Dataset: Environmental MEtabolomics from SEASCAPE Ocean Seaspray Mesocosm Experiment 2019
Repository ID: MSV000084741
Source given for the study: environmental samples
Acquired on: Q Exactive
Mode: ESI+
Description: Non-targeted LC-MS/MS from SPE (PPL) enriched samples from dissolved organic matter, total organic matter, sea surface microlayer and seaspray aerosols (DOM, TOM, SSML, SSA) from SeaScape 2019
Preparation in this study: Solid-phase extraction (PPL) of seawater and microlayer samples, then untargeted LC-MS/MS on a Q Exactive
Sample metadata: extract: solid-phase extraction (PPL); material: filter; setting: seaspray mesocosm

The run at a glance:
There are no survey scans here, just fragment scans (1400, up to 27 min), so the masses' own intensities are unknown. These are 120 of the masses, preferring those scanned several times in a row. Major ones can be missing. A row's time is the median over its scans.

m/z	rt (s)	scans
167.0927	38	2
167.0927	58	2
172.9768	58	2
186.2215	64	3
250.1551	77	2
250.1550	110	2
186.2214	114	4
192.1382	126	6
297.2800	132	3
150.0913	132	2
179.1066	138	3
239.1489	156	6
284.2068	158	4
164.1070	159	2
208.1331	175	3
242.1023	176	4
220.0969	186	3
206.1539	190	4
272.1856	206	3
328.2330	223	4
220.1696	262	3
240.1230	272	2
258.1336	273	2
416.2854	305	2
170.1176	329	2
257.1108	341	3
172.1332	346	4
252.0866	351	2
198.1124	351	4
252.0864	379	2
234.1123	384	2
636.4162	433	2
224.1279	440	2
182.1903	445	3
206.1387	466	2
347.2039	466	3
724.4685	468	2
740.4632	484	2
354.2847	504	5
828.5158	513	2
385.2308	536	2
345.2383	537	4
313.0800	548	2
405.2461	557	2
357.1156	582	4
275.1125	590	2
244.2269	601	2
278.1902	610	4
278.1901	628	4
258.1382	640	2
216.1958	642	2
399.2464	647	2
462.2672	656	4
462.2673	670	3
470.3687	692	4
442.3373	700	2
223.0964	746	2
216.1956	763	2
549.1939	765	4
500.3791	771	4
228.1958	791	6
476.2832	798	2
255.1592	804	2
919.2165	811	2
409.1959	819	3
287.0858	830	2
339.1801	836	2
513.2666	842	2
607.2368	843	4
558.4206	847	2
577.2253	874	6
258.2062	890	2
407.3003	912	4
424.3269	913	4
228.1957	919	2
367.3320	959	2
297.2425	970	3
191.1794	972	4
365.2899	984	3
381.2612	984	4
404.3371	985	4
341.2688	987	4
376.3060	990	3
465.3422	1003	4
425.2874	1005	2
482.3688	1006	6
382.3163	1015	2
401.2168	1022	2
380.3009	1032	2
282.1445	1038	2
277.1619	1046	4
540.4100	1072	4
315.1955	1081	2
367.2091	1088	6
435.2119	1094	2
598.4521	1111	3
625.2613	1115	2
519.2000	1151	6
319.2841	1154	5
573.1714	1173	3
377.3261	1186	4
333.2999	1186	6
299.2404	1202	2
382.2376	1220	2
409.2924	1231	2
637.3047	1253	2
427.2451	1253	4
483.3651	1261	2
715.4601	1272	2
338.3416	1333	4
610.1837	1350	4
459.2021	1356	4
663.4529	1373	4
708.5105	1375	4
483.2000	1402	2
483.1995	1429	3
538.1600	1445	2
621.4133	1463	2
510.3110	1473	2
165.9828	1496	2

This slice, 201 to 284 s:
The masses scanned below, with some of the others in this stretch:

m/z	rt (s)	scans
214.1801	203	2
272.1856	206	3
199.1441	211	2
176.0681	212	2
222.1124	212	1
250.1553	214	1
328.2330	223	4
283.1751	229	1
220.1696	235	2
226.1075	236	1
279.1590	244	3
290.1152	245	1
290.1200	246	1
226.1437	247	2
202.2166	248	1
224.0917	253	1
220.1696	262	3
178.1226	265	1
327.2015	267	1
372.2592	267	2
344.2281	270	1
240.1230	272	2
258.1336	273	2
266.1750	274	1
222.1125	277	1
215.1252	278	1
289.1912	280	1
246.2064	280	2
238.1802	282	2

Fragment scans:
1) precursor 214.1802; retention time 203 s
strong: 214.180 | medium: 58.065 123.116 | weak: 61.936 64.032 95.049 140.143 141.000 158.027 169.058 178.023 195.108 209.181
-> C12H24NO2+; most likely C12H23NO2 as [M+H]+. No structure assigned.
Candidates for C12H23NO2 [M+H]+, with the chance of each: (2,2,6,6-tetramethylpiperidin-4-yl) propanoate, CCC(=O)OC1CC(C)(C)NC(C)(C)C1 0.12; 2,2,6,6-tetramethyl-4-(oxiran-2-ylmethoxy)piperidine, CC1(C)CC(OCC2CO2)CC(C)(C)N1 0.06; not listed 0.82
Annotated peaks: 58.065 = C3H8N+; 95.049 = C6H7O+; 123.116 = C9H15+ (loss of C3H9NO2); 140.143 = C9H18N+ (loss of C3H6O2); 214.180 = precursor

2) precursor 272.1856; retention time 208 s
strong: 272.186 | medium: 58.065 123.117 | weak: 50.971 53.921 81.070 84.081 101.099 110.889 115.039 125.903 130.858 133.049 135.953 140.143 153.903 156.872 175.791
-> C14H26NO4+; most likely C14H25NO4 as [M+H]+. No structure assigned. Class: Fatty Acyls.
Candidates for C14H25NO4 [M+H]+, with the chance of each: COC(=O)CCC(=O)OC1CC(C)(C)NC(C)(C)C1 0.25; CC1(C)CC(OC(=O)CCCC(=O)O)CC(C)(C)N1 0.23; CC(CC(=O)OC1CC(C)(C)NC(C)(C)C1)C(=O)O 0.04; not listed 0.48
Annotated peaks: 58.065 = C3H8N+; 81.070 = C6H9+; 84.081 = C5H10N+; 115.039 = C5H7O3+; 123.117 = C9H15+; 133.049 = C5H9O4+; 140.143 = C9H18N+; 272.186 = precursor

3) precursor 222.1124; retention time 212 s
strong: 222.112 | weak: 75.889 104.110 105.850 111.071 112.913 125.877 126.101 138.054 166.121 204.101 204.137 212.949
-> C12H16NO3+; most likely C12H15NO3 as [M+H]+. No structure assigned.

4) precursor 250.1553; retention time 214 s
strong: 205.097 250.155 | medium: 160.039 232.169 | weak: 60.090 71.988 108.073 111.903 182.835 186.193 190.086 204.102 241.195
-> Formula candidates: C13H20N3O2+ 0.14. Neutral losses: C2H7N to 205.097.

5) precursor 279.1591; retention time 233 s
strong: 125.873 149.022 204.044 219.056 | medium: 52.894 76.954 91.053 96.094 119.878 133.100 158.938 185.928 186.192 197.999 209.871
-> C16H23O4+; most likely C16H22O4 as [M+H]+. No structure assigned.

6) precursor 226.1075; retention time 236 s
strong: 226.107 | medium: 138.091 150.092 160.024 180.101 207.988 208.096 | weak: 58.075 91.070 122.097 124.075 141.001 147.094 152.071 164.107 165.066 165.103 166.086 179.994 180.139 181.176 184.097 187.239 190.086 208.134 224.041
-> C11H16NO4+; most likely C11H15NO4 as [M+H]+. No structure assigned.
Annotated peaks: 122.097 = C8H12N+; 124.075 = C7H10NO+; 138.091 = C8H12NO+ (loss of C3H4O3); 150.092 = C9H12NO+ (loss of C2H4O3); 152.071 = C8H10NO2+ (loss of C3H6O2); 164.107 = C10H14NO+ (loss of CH2O3); 166.086 = C9H12NO2+ (loss of C2H4O2); 180.101 = C10H14NO2+ (loss of CH2O2); 184.097 = C9H14NO3+ (loss of C2H2O); 190.086 = C11H12NO2+ (loss of 2 H2O); 208.096 = C11H14NO3+ (loss of H2O); 226.107 = precursor

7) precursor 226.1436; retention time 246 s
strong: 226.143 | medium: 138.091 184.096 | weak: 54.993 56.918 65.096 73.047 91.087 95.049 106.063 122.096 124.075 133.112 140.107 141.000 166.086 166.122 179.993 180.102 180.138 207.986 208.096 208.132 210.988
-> C12H20NO3+; most likely C12H19NO3 as [M+H]+. No structure assigned.
Annotated peaks: 95.049 = C6H7O+; 122.096 = C8H12N+; 124.075 = C7H10NO+; 138.091 = C8H12NO+ (loss of C4H8O2); 140.107 = C8H14NO+ (loss of C4H6O2); 166.086 = C9H12NO2+ (loss of C3H8O); 166.122 = C10H16NO+ (loss of C2H4O2); 180.102 = C10H14NO2+ (loss of C2H6O); 180.138 = C11H18NO+ (loss of CH2O2); 184.096 = C9H14NO3+ (loss of C3H6); 208.132 = C12H18NO2+ (loss of H2O); 226.143 = precursor

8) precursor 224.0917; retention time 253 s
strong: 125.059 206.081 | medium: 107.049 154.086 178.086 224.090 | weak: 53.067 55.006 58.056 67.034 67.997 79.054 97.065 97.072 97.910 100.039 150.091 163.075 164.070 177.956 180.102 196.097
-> The ion is C11H14NO4+.
Annotated peaks: 79.054 = C6H7+; 97.065 = C6H9O+; 100.039 = C4H6NO2+; 107.049 = C7H7O+; 125.059 = C7H9O2+ (loss of C4H5NO2); 150.091 = C9H12NO+ (loss of C2H2O3); 154.086 = C8H12NO2+ (loss of C3H2O2); 163.075 = C10H11O2+ (loss of CH3NO2); 164.070 = C9H10NO2+ (loss of C2H4O2); 178.086 = C10H12NO2+ (loss of CH2O2); 180.102 = C10H14NO2+ (loss of CO2); 196.097 = C10H14NO3+ (loss of CO); 206.081 = C11H12NO3+ (loss of H2O); 224.090 = precursor

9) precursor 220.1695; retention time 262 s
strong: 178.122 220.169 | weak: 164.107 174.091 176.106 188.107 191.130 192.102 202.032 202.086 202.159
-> C14H22NO+; most likely C14H21NO as [M+H]+. No structure assigned.
Annotated peaks: 178.122 = C11H16NO+ (loss of C3H6); 191.130 = C12H17NO+•; 220.169 = precursor

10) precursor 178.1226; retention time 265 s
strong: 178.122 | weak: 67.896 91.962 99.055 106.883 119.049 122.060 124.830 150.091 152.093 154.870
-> C11H16NO+; most likely C11H15NO as [M+H]+. No structure assigned.
Annotated peaks: 119.049 = C8H7O+ (loss of C3H9N); 122.060 = C7H8NO+ (loss of C4H8); 150.091 = C9H12NO+ (loss of C2H4); 178.122 = precursor

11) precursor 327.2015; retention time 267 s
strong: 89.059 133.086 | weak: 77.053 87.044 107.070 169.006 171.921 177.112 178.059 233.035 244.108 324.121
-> [M+H]+ of C14H30O8, probably heptaethylene glycol, OCCOCCOCCOCCOCCOCCOCCO.
Candidates for C14H30O8 [M+H]+, with the chance of each: heptaethylene glycol, OCCOCCOCCOCCOCCOCCOCCO 0.76; not listed 0.24
Annotated peaks: 89.059 = C4H9O2+ (*CCOCCO); 107.070 = C4H11O3+ (*OCCOCCO); 133.086 = C6H13O3+ (*CCOCCOCCO); 177.112 = C8H17O4+ (*CCOCCOCCOCCO)

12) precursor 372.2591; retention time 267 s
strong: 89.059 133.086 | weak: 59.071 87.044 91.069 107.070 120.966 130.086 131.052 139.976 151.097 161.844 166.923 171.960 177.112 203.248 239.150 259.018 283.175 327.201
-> C16H38NO8+; most likely C16H34O8 as [M+NH4]+. No structure assigned. Class: Organooxygen compounds.
Annotated peaks: 89.059 = C4H9O2+; 107.070 = C4H11O3+; 133.086 = C6H13O3+; 177.112 = C8H17O4+; 327.201 = C14H31O8+ (loss of C2H7N)

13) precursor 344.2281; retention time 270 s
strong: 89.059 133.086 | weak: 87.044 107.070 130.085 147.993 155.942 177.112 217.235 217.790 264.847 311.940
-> Comes out with scan 11, and together they fit one molecule, C14H30O8, as [M+H]+ there and [M+NH4]+ here. [M+NH4]+ of C14H30O8: heptaethylene glycol, OCCOCCOCCOCCOCCOCCOCCO. Class: Organooxygen compounds.
Candidates for C14H30O8 [M+NH4]+, with the chance of each: heptaethylene glycol, OCCOCCOCCOCCOCCOCCOCCO 0.93; not listed 0.07
Annotated peaks: 89.059 = C4H9O2+ (*CCOCCO); 107.070 = C4H11O3+ (*OCCOCCO); 133.086 = C6H13O3+ (*CCOCCOCCO); 177.112 = C8H17O4+ (*CCOCCOCCOCCO)

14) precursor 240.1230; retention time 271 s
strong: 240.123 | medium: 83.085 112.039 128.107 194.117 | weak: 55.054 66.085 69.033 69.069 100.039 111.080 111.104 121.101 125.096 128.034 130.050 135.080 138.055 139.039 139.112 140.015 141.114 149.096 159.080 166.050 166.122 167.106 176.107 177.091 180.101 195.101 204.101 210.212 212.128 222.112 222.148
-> The ion is C12H18NO4+.
Annotated peaks: 69.033 = C4H5O+; 69.069 = C5H9+; 83.085 = C6H11+; 100.039 = C4H6NO2+; 111.080 = C7H11O+; 112.039 = C5H6NO2+; 128.107 = C7H14NO+; 130.050 = C5H8NO3+; 138.055 = C7H8NO2+; 139.039 = C7H7O3+; 139.112 = C9H15O+; 149.096 = C10H13O+ (loss of C2H5NO3); 167.106 = C10H15O2+ (loss of C2H3NO2); 177.091 = C11H13O2+ (loss of CH5NO2); 180.101 = C10H14NO2+ (loss of C2H4O2); 194.117 = C11H16NO2+ (loss of CH2O2); 195.101 = C11H15O3+ (loss of CH3NO); 204.101 = C12H14NO2+ (loss of 2 H2O); 212.128 = C11H18NO3+ (loss of CO); 222.112 = C12H16NO3+ (loss of H2O); 240.123 = precursor

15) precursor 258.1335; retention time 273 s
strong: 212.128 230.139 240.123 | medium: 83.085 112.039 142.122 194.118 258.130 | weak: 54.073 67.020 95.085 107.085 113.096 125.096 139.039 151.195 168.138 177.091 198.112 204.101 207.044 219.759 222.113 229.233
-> The ion is C12H20NO5+.
Annotated peaks: 83.085 = C6H11+; 95.085 = C7H11+; 107.085 = C8H11+; 112.039 = C5H6NO2+; 113.096 = C7H13O+; 125.096 = C8H13O+; 139.039 = C7H7O3+; 142.122 = C8H16NO+; 168.138 = C10H18NO+ (loss of C2H2O4); 177.091 = C11H13O2+; 194.118 = C11H16NO2+ (loss of CH2O2 + H2O); 198.112 = C10H16NO3+ (loss of C2H4O2); 204.101 = C12H14NO2+ (loss of 3 H2O); 212.128 = C11H18NO3+ (loss of CH2O2); 230.139 = C11H20NO4+ (loss of CO); 240.123 = C12H18NO4+ (loss of H2O)

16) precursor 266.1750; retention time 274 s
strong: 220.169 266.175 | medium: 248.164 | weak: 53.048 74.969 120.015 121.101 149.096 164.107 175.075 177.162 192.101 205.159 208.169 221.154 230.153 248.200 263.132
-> C15H24NO3+; most likely C15H23NO3 as [M+H]+. No structure assigned.
Candidates for C15H23NO3 [M+H]+, with the chance of each: CC1=C(C(=O)NCC(C)C)C2(CCCCC2)OC1=O (in silico) 0.08; CCCCNC(=O)C1=C(C)C(=O)OC12CCCCC2 0.06; CCC(C)C1NC(=O)C(=C(O)C2CCCCC2)C1=O 0.05; CCC(C)NC(=O)C1=C(C)C(=O)OC12CCCCC2 0.05; not listed 0.76
Annotated peaks: 121.101 = C9H13+; 149.096 = C10H13O+; 164.107 = C10H14NO+; 205.159 = C14H21O+ (loss of CH3NO2); 208.169 = C13H22NO+ (loss of C2H2O2); 220.169 = C14H22NO+ (loss of CH2O2); 230.153 = C15H20NO+ (loss of 2 H2O); 248.164 = C15H22NO2+ (loss of H2O); 266.175 = precursor

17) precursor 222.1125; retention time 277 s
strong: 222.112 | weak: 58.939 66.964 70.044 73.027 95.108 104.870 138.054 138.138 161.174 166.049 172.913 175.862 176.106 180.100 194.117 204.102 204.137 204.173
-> C12H16NO3+; most likely C12H15NO3 as [M+H]+. No structure assigned.
Annotated peaks: 138.054 = C7H8NO2+ (loss of C5H8O); 166.049 = C8H8NO3+ (loss of C4H8); 176.106 = C11H14NO+ (loss of CH2O2); 194.117 = C11H16NO2+ (loss of CO); 204.102 = C12H14NO2+ (loss of H2O); 222.112 = precursor

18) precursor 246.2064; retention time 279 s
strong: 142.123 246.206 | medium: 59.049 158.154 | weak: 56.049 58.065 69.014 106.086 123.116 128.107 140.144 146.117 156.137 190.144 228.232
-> The ion is C13H28NO3+.
Annotated peaks: 59.049 = C3H7O+; 142.123 = C8H16NO+; 146.117 = C7H16NO2+; 158.154 = C9H20NO+ (loss of C4H8O2); 246.206 = precursor

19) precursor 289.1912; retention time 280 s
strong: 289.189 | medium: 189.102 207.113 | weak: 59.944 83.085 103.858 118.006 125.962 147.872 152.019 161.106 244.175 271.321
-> C17H25N2O2+; most likely C17H24N2O2 as [M+H]+. No structure assigned.
Annotated peaks: 83.085 = C6H11+; 189.102 = C11H13N2O+; 207.113 = C11H15N2O2+ (loss of C6H10); 289.189 = precursor

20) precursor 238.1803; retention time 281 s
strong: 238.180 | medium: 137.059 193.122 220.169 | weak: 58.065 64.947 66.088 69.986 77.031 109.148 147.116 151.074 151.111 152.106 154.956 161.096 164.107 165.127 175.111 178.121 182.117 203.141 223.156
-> The ion is C14H24NO2+.
Annotated peaks: 58.065 = C3H8N+; 137.059 = C8H9O2+; 147.116 = C11H15+ (loss of C3H9NO2); 151.074 = C9H11O2+ (loss of C5H13N); 151.111 = C10H15O+ (loss of C4H9NO); 161.096 = C11H13O+; 164.107 = C10H14NO+ (loss of C4H10O); 165.127 = C11H17O+ (loss of C3H7NO); 175.111 = C12H15O+; 182.117 = C10H16NO2+ (loss of C4H8); 193.122 = C12H17O2+ (loss of C2H7N); 220.169 = C14H22NO+ (loss of H2O); 223.156 = C13H21NO2+•; 238.180 = precursor

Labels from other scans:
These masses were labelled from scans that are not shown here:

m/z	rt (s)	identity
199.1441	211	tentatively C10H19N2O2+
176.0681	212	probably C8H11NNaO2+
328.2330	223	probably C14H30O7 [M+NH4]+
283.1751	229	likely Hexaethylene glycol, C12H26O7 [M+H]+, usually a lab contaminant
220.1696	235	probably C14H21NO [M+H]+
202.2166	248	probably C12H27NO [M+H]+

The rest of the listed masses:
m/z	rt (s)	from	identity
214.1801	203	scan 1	probably C12H23NO2 [M+H]+
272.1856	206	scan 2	probably C14H25NO4 [M+H]+
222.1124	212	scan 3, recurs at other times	probably C12H15NO3 [M+H]+ (perhaps background, or a peak's tail)
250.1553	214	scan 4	unassigned
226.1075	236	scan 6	probably C11H15NO4 [M+H]+
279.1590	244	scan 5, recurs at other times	probably C16H22O4 [M+H]+ (perhaps background, or a peak's tail)
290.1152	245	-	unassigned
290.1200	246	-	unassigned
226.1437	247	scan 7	probably C12H19NO3 [M+H]+
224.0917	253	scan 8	C11H14NO4+
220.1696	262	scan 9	probably C14H21NO [M+H]+
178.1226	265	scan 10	probably C11H15NO [M+H]+
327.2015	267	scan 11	likely heptaethylene glycol, C14H30O8 [M+H]+, usually a lab contaminant
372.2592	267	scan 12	probably C16H34O8 [M+NH4]+
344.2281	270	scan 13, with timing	probably [M+NH4]+ of the molecule that gives 327.2015 (likely heptaethylene glycol), usually a lab contaminant
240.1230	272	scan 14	C12H18NO4+
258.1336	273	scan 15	C12H20NO5+
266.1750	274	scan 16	probably C15H23NO3 [M+H]+
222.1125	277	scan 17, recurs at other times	probably C12H15NO3 [M+H]+ (perhaps background, or a peak's tail)
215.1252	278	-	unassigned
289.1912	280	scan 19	probably C17H24N2O2 [M+H]+
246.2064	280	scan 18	C13H28NO3+
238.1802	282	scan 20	C14H24NO2+

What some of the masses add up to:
- At 267 s, 2 masses probably come from one molecule, likely heptaethylene glycol (C14H30O8), usually a lab contaminant: 327.2015 [M+H]+ and 344.2281 [M+NH4]+.